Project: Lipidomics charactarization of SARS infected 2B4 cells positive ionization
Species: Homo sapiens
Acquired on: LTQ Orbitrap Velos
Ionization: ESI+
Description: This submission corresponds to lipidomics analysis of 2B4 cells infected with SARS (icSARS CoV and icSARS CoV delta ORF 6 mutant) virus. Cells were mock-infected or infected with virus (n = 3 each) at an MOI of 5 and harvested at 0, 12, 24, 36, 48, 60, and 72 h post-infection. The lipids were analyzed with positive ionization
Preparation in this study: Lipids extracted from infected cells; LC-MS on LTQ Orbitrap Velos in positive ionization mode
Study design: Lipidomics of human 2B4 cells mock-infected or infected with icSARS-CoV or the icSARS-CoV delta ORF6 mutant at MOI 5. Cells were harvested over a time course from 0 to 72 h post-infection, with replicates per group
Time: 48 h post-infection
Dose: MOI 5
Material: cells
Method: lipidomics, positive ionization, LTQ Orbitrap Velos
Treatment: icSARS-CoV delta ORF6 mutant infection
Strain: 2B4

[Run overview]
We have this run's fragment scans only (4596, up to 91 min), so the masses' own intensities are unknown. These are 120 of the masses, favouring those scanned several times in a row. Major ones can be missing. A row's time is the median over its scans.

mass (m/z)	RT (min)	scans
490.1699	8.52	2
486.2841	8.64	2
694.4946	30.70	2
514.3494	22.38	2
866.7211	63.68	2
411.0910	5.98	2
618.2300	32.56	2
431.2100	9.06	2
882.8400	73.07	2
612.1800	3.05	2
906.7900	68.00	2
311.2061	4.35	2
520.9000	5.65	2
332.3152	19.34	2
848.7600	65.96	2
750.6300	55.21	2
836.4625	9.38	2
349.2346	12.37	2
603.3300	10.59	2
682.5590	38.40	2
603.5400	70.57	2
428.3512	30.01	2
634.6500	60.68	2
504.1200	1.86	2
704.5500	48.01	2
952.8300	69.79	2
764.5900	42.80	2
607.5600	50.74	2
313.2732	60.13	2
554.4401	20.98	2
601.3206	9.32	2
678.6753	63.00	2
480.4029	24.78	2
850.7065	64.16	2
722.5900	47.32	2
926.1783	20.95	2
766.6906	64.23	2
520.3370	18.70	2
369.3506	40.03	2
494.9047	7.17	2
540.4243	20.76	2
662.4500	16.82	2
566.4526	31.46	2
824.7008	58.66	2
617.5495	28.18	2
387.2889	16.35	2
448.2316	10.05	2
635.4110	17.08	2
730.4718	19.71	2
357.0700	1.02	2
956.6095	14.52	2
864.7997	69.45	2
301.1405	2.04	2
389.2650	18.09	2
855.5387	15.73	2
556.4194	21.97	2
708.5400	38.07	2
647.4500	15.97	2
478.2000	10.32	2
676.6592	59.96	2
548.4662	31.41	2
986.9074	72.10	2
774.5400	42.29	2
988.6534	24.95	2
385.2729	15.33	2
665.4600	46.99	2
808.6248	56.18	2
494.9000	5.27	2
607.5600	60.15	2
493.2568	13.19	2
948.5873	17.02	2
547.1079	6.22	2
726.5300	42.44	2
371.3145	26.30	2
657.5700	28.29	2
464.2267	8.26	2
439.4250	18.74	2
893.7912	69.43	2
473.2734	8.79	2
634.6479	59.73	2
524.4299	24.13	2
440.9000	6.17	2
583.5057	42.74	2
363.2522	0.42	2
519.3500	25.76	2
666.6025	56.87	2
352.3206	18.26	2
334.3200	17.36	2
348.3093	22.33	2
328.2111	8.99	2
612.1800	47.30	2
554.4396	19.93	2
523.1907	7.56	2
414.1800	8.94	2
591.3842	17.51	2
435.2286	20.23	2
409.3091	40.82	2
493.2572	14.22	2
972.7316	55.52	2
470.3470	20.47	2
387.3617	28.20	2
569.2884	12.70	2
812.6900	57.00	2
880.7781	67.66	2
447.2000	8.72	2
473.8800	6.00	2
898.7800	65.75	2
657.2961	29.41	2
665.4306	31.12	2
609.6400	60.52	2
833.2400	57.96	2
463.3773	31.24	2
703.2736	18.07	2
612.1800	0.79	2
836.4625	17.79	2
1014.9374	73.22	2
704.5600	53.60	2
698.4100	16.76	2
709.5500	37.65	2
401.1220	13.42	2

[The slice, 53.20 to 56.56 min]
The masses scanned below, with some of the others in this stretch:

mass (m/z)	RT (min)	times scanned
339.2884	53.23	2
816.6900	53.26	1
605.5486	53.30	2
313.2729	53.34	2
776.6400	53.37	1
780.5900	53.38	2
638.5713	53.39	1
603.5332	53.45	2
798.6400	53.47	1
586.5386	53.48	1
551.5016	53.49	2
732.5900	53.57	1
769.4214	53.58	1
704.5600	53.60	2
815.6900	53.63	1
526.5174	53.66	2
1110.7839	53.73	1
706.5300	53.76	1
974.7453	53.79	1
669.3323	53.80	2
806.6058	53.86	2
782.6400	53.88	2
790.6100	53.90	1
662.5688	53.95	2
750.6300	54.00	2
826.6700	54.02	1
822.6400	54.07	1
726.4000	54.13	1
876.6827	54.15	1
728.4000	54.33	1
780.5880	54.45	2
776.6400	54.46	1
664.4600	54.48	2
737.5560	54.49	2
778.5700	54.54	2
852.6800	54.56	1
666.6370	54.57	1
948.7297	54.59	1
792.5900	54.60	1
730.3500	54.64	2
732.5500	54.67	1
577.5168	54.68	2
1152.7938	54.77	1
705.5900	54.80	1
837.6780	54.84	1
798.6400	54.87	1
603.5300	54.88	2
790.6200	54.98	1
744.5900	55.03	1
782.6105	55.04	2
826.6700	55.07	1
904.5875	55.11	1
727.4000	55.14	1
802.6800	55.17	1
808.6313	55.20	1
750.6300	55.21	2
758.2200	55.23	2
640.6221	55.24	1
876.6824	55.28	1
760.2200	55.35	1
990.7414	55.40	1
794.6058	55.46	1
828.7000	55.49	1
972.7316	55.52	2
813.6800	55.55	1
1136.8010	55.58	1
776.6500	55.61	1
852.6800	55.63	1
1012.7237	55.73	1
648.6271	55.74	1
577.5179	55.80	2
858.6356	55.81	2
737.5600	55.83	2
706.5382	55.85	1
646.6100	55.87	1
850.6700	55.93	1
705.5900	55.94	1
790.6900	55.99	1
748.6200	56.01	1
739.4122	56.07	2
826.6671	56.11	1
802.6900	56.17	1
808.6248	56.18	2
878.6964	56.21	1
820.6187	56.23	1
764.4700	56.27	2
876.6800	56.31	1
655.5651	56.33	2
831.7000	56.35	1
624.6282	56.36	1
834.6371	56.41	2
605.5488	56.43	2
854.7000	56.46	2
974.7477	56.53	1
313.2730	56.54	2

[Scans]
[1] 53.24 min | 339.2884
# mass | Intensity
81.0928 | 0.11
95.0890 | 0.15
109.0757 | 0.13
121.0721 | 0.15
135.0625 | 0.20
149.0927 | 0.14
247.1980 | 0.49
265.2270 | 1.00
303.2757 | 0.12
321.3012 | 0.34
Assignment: The ion is C21H39O3+. This scan alone may not settle the call. Some main peaks are unassigned, so the spectrum may be mixed.

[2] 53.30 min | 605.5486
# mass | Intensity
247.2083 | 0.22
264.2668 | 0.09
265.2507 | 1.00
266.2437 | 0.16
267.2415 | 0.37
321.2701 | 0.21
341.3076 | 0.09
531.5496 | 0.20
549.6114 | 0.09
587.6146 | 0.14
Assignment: Mass differences fit C2H2O3 to 531.5496. Ion formula probably C39H73O4+.

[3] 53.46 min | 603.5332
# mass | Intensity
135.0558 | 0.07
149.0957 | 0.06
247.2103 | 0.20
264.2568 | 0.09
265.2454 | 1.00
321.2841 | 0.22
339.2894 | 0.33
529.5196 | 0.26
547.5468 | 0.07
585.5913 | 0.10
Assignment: Assigned product ions: 547.5468 C37H71O2+, 339.2894 C21H39O3+, 149.0957 C10H13O+. Ion formula probably C39H71O4+. Some main peaks are unassigned, so the spectrum may be mixed.

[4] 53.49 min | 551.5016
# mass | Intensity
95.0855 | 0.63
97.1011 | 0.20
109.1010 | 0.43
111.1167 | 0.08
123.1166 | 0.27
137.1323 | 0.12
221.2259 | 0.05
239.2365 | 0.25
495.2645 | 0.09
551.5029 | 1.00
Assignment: The ion is C35H67O4+. Class: Glycerolipids.

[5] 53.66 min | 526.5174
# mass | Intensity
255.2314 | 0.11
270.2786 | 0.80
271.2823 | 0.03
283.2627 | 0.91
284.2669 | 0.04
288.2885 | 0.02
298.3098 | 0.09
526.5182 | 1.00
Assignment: The ion is C33H68NO3+. This scan alone may not settle the call.

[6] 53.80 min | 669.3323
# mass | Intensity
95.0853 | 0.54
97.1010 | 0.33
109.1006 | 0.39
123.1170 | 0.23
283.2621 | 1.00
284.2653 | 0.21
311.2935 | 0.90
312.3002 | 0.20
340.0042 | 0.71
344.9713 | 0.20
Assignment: Fragments with one fitting formula: 123.1170 C9H15+, 109.1006 C8H13+, 97.1010 C7H13+, 95.0853 C7H11+.

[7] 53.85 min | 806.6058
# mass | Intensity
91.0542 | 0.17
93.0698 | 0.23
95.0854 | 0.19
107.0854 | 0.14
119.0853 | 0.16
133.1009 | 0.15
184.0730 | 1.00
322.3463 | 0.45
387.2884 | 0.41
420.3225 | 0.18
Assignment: The ion is C47H85NO7P+. Class: Glycerophospholipids.

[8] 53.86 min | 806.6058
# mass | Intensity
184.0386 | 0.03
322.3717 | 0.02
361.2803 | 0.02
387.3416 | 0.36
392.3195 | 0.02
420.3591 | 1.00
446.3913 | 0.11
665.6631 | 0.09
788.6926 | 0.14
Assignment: Ion formula probably C47H85NO7P+. This scan alone may not settle the call.

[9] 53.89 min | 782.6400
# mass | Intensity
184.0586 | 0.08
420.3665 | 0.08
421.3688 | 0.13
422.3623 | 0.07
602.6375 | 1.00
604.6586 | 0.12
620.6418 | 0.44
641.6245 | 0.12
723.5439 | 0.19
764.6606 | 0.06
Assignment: Mass differences fit C2H8NO4P to 641.6245. Ion formula probably C46H89NO6P+. Another ion of the same compound would help confirm this.

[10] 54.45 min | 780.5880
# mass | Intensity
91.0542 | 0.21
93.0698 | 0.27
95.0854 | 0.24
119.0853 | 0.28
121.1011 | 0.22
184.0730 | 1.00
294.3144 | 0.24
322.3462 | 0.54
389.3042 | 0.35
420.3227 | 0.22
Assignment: Fragments: 389.3042 C25H41O3+, 322.3462 C22H44N+, 294.3144 C20H40N+, 184.0730 C5H15NO4P+, 119.0853 C9H11+, 93.0698 C7H9+. The ion is C45H83NO7P+. Class: Glycerophospholipids.

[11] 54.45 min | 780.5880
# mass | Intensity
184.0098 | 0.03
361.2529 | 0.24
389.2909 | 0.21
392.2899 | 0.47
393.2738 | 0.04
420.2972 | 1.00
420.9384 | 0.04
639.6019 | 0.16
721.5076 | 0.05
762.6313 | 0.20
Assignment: The ion is C45H83NO7P+.

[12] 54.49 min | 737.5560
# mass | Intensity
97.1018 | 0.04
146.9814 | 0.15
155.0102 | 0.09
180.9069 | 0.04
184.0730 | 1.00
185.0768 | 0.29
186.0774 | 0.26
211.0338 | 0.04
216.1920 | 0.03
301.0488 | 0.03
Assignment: Assigned ions: 184.0730 C5H15NO4P+, 155.0102 C3H8O5P+. Likely the lipid SM 37:5;O2 (C42H77N2O6P, [M+H]+).

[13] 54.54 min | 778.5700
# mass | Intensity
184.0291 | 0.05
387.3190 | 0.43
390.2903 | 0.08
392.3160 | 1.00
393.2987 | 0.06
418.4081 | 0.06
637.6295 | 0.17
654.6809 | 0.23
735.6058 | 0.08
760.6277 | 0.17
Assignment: The ion is C45H81NO7P+. Class: Glycerophospholipids. This scan alone may not settle the call.

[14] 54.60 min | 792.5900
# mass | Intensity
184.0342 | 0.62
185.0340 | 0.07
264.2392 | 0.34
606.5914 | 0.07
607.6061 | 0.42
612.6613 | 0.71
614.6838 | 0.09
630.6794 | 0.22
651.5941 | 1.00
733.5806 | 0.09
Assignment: Ion formula probably C46H83NO7P+. This scan alone may not settle the call. Some main peaks are unassigned, so the spectrum may be mixed.

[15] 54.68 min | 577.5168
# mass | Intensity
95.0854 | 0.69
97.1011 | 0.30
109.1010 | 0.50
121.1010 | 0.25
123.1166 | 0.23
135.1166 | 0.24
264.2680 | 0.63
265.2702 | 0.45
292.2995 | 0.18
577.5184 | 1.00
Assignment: Ion formula probably C37H69O4+.

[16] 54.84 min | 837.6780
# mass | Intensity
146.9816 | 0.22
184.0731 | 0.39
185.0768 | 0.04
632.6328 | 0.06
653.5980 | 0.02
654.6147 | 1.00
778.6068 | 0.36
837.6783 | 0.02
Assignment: Mass differences fit C3H9N to 778.6068. Peaks explained: 778.6068 C44H86NNaO6P+, 146.9816 C2H5NaO4P+. Likely the lipid SM 42:1;O2 (C47H95N2O6P, [M+Na]+).

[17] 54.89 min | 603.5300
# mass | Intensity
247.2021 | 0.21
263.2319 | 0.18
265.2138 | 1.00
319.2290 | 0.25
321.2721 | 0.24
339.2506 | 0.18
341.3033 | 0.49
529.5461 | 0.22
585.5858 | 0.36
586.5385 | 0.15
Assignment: The ion is C39H71O4+. This scan alone may not settle the call.

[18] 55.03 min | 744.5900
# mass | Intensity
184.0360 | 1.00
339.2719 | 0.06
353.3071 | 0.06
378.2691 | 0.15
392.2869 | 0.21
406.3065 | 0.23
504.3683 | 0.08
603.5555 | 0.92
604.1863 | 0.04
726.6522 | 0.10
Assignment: Ion formula probably C42H83NO7P+. This scan alone may not settle the call.

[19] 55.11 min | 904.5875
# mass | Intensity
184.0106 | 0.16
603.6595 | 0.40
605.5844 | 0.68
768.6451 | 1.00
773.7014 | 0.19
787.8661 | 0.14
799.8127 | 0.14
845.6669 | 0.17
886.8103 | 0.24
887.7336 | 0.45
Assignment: Ion formula probably C47H87NO13P+. Some main peaks are unassigned, so the spectrum may be mixed.

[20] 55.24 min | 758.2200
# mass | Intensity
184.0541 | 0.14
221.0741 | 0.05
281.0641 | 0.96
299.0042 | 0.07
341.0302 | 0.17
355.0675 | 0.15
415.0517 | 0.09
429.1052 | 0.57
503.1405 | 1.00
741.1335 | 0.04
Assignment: Reads as siloxane background ion. This scan alone may not settle the call.

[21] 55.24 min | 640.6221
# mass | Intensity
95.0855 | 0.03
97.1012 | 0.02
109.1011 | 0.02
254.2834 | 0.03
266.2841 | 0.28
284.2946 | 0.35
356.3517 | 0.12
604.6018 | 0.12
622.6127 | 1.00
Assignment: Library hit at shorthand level: Cer 40:0;O3 | C40H81NO4 | [M+H]+. Only the total of carbons and double bonds is known. Belongs to ceramide.

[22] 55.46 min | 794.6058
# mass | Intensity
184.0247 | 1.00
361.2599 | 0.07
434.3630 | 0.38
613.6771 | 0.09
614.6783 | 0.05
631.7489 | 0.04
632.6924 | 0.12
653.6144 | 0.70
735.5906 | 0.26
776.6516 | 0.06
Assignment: Ion formula probably C46H85NO7P+. This scan alone may not settle the call.

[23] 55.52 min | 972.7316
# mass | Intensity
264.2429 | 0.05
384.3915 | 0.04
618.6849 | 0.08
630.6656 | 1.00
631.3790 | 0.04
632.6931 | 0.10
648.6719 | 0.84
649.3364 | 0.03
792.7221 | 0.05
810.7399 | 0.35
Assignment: The ion is C54H102NO13+. This scan alone may not settle the call.

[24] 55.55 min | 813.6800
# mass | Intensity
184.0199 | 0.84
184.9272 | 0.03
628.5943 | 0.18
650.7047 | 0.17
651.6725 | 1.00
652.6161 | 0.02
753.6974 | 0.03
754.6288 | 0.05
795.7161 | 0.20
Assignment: A weak lead: SM 42:2;O2, C47H93N2O6P, [M+H]+. This scan alone may not settle the call.

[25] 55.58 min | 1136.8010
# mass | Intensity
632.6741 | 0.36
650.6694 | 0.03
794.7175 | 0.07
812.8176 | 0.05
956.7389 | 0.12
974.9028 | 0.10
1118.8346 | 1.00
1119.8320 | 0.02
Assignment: Mass differences fit C6H12O6 to 956.7389. Ion formula probably C60H114NO18+. This scan alone may not settle the call. Some main peaks are unassigned, so the spectrum may be mixed.

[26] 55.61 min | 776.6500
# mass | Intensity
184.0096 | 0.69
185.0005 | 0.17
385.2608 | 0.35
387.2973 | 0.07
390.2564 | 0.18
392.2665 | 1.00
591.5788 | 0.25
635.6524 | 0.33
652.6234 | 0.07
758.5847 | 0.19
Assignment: Ion formula probably C44H91NO7P+. This scan alone may not settle the call.

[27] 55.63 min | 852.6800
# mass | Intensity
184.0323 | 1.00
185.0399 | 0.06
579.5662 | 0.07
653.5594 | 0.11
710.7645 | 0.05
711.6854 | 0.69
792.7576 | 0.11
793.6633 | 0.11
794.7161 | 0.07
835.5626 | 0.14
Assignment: Ion formula probably C50H95NO7P+. This scan alone may not settle the call.

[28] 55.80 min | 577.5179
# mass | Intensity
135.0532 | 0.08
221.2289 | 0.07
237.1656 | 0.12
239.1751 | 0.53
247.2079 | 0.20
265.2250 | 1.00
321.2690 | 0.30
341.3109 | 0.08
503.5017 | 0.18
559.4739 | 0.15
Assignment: The ion is C37H69O4+. This scan alone may not settle the call. Some main peaks are unassigned, so the spectrum may be mixed.

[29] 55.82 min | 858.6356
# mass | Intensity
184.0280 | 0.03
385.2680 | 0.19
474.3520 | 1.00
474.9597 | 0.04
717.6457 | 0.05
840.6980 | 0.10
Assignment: The ion is C51H89NO7P+. This scan alone may not settle the call.

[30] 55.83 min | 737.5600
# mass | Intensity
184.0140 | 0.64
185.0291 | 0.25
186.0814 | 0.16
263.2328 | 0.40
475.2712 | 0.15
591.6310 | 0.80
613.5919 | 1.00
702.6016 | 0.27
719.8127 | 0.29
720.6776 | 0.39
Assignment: Ion formula probably C42H78N2O6P+. This scan alone may not settle the call.

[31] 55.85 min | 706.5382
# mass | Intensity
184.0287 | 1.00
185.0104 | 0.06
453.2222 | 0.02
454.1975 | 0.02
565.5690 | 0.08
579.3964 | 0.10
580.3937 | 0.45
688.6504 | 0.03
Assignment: A weak lead: PC 30:0, C38H76NO8P, [M+H]+. This scan alone may not settle the call.

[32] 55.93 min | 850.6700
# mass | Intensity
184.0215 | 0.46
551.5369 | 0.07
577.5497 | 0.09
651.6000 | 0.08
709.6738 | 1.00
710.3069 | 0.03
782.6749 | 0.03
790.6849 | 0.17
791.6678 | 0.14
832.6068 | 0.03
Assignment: Ion formula probably C50H93NO7P+.

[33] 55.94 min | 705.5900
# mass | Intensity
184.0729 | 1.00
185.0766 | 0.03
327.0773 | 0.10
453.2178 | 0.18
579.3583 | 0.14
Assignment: Lipid: SM 34:0;O2 (C39H81N2O6P, [M+H]+). Sum composition; the individual chains are not resolved.

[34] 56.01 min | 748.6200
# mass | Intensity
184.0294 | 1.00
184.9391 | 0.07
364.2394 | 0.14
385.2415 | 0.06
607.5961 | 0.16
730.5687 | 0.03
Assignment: Ion formula probably C42H87NO7P+. This scan alone may not settle the call.

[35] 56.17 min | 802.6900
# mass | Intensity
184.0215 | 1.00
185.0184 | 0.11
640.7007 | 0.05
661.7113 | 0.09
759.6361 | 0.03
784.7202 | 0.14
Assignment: Ion formula probably C50H92NO6+. This scan alone may not settle the call. Some main peaks are unassigned, so the spectrum may be mixed.

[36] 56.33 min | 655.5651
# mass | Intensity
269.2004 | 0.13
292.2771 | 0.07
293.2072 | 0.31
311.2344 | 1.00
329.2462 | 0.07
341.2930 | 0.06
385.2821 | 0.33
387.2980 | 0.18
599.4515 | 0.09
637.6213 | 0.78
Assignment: The ion is C43H75O4+. This scan alone may not settle the call. Some main peaks are unassigned, so the spectrum may be mixed.

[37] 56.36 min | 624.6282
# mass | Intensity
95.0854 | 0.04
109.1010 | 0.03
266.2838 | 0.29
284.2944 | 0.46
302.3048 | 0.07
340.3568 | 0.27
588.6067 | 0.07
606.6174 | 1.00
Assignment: Ion C40H82NO3+, likely [M+H]+ of C40H81NO3; structure open. Class: Sphingolipids.

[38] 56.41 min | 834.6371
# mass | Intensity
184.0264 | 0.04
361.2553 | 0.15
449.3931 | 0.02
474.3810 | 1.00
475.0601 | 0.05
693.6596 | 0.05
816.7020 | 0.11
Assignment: The ion is C49H89NO7P+. Class: Glycerophospholipids. This scan alone may not settle the call.

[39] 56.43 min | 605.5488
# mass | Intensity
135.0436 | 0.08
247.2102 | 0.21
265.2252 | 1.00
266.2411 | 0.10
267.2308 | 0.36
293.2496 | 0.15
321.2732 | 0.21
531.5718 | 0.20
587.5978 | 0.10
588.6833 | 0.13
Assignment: Ion formula probably C39H73O4+. This scan alone may not settle the call.

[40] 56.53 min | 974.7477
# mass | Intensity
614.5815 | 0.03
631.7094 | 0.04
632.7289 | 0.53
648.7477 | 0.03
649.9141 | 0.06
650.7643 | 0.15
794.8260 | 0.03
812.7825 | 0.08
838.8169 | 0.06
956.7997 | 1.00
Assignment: Ion formula probably C54H104NO13+. This scan alone may not settle the call. Some main peaks are unassigned, so the spectrum may be mixed.

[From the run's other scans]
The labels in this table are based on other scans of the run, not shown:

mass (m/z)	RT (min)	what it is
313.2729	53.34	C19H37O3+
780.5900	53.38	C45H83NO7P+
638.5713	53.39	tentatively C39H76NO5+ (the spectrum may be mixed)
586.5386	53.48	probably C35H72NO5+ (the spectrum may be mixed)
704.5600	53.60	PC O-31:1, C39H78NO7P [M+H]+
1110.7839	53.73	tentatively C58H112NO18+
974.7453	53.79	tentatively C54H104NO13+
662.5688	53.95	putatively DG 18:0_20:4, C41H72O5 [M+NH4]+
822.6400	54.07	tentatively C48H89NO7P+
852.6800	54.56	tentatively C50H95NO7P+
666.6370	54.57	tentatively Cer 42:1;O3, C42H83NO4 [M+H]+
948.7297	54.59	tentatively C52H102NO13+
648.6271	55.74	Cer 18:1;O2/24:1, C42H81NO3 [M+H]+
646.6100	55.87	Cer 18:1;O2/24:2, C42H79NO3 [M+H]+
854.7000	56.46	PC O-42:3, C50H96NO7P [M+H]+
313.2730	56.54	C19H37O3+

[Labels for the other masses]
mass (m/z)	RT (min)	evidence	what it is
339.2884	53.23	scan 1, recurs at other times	probably C21H39O3+ (the spectrum may be mixed) (perhaps background, or a peak's tail)
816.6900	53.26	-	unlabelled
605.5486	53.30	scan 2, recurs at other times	tentatively C39H73O4+ (perhaps background, or a peak's tail)
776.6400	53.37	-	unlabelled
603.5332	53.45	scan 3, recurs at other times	tentatively C39H71O4+ (the spectrum may be mixed) (perhaps background, or a peak's tail)
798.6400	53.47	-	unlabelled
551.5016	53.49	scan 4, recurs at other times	C35H67O4+ (perhaps background, or a peak's tail)
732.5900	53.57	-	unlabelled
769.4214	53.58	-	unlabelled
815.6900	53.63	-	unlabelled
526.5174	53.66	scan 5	probably C33H68NO3+
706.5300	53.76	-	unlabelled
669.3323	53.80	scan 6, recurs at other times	unlabelled (perhaps background, or a peak's tail)
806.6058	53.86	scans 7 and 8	C47H85NO7P+
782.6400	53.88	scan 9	tentatively C46H89NO6P+
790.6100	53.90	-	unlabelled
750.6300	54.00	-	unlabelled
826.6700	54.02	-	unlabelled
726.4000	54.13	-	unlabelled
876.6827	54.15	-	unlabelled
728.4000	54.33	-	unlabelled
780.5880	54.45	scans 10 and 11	C45H83NO7P+
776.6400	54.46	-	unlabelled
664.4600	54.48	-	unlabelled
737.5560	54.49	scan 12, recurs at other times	likely SM 37:5;O2, C42H77N2O6P [M+H]+ (perhaps background, or a peak's tail)
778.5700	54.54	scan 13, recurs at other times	probably C45H81NO7P+ (perhaps background, or a peak's tail)
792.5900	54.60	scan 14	tentatively C46H83NO7P+ (the spectrum may be mixed)
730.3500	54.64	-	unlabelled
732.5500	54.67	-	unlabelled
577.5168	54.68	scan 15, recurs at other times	tentatively C37H69O4+ (perhaps background, or a peak's tail)
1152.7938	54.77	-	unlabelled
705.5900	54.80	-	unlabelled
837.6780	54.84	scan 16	likely SM 42:1;O2, C47H95N2O6P [M+Na]+
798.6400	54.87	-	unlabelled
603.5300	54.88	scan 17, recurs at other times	probably C39H71O4+ (perhaps background, or a peak's tail)
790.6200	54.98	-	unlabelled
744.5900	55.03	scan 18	tentatively C42H83NO7P+
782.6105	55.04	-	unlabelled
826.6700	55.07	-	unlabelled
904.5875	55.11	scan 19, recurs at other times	tentatively C47H87NO13P+ (the spectrum may be mixed) (perhaps background, or a peak's tail)
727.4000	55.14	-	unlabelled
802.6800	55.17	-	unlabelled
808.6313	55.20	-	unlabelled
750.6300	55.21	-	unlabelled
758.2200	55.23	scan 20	probably a siloxane background ion
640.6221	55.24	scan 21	putatively Cer 40:0;O3, C40H81NO4 [M+H]+
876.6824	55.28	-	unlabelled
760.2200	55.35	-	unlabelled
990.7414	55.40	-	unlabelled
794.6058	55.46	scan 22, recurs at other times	tentatively C46H85NO7P+ (perhaps background, or a peak's tail)
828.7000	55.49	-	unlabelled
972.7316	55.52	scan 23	probably C54H102NO13+
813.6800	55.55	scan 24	tentatively SM 42:2;O2, C47H93N2O6P [M+H]+
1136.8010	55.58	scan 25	tentatively C60H114NO18+ (the spectrum may be mixed)
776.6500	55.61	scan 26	tentatively C44H91NO7P+
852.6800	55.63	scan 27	tentatively C50H95NO7P+
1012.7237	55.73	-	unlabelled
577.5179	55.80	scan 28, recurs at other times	probably C37H69O4+ (the spectrum may be mixed) (perhaps background, or a peak's tail)
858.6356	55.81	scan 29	probably C51H89NO7P+
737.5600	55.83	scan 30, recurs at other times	tentatively C42H78N2O6P+ (perhaps background, or a peak's tail)
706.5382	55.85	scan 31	tentatively PC 30:0, C38H76NO8P [M+H]+
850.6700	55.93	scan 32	tentatively C50H93NO7P+
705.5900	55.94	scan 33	SM 34:0;O2, C39H81N2O6P [M+H]+
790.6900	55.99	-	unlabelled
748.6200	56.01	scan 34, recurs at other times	tentatively C42H87NO7P+ (perhaps background, or a peak's tail)
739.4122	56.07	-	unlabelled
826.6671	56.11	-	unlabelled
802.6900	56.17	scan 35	tentatively C50H92NO6+ (the spectrum may be mixed)
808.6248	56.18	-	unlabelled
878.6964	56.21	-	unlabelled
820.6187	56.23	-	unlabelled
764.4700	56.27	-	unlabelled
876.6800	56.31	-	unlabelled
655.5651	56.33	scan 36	probably C43H75O4+ (the spectrum may be mixed)
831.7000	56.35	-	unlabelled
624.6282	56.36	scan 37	probably C40H81NO3 [M+H]+
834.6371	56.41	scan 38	probably C49H89NO7P+
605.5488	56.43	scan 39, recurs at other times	tentatively C39H73O4+ (perhaps background, or a peak's tail)
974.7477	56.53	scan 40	tentatively C54H104NO13+ (the spectrum may be mixed)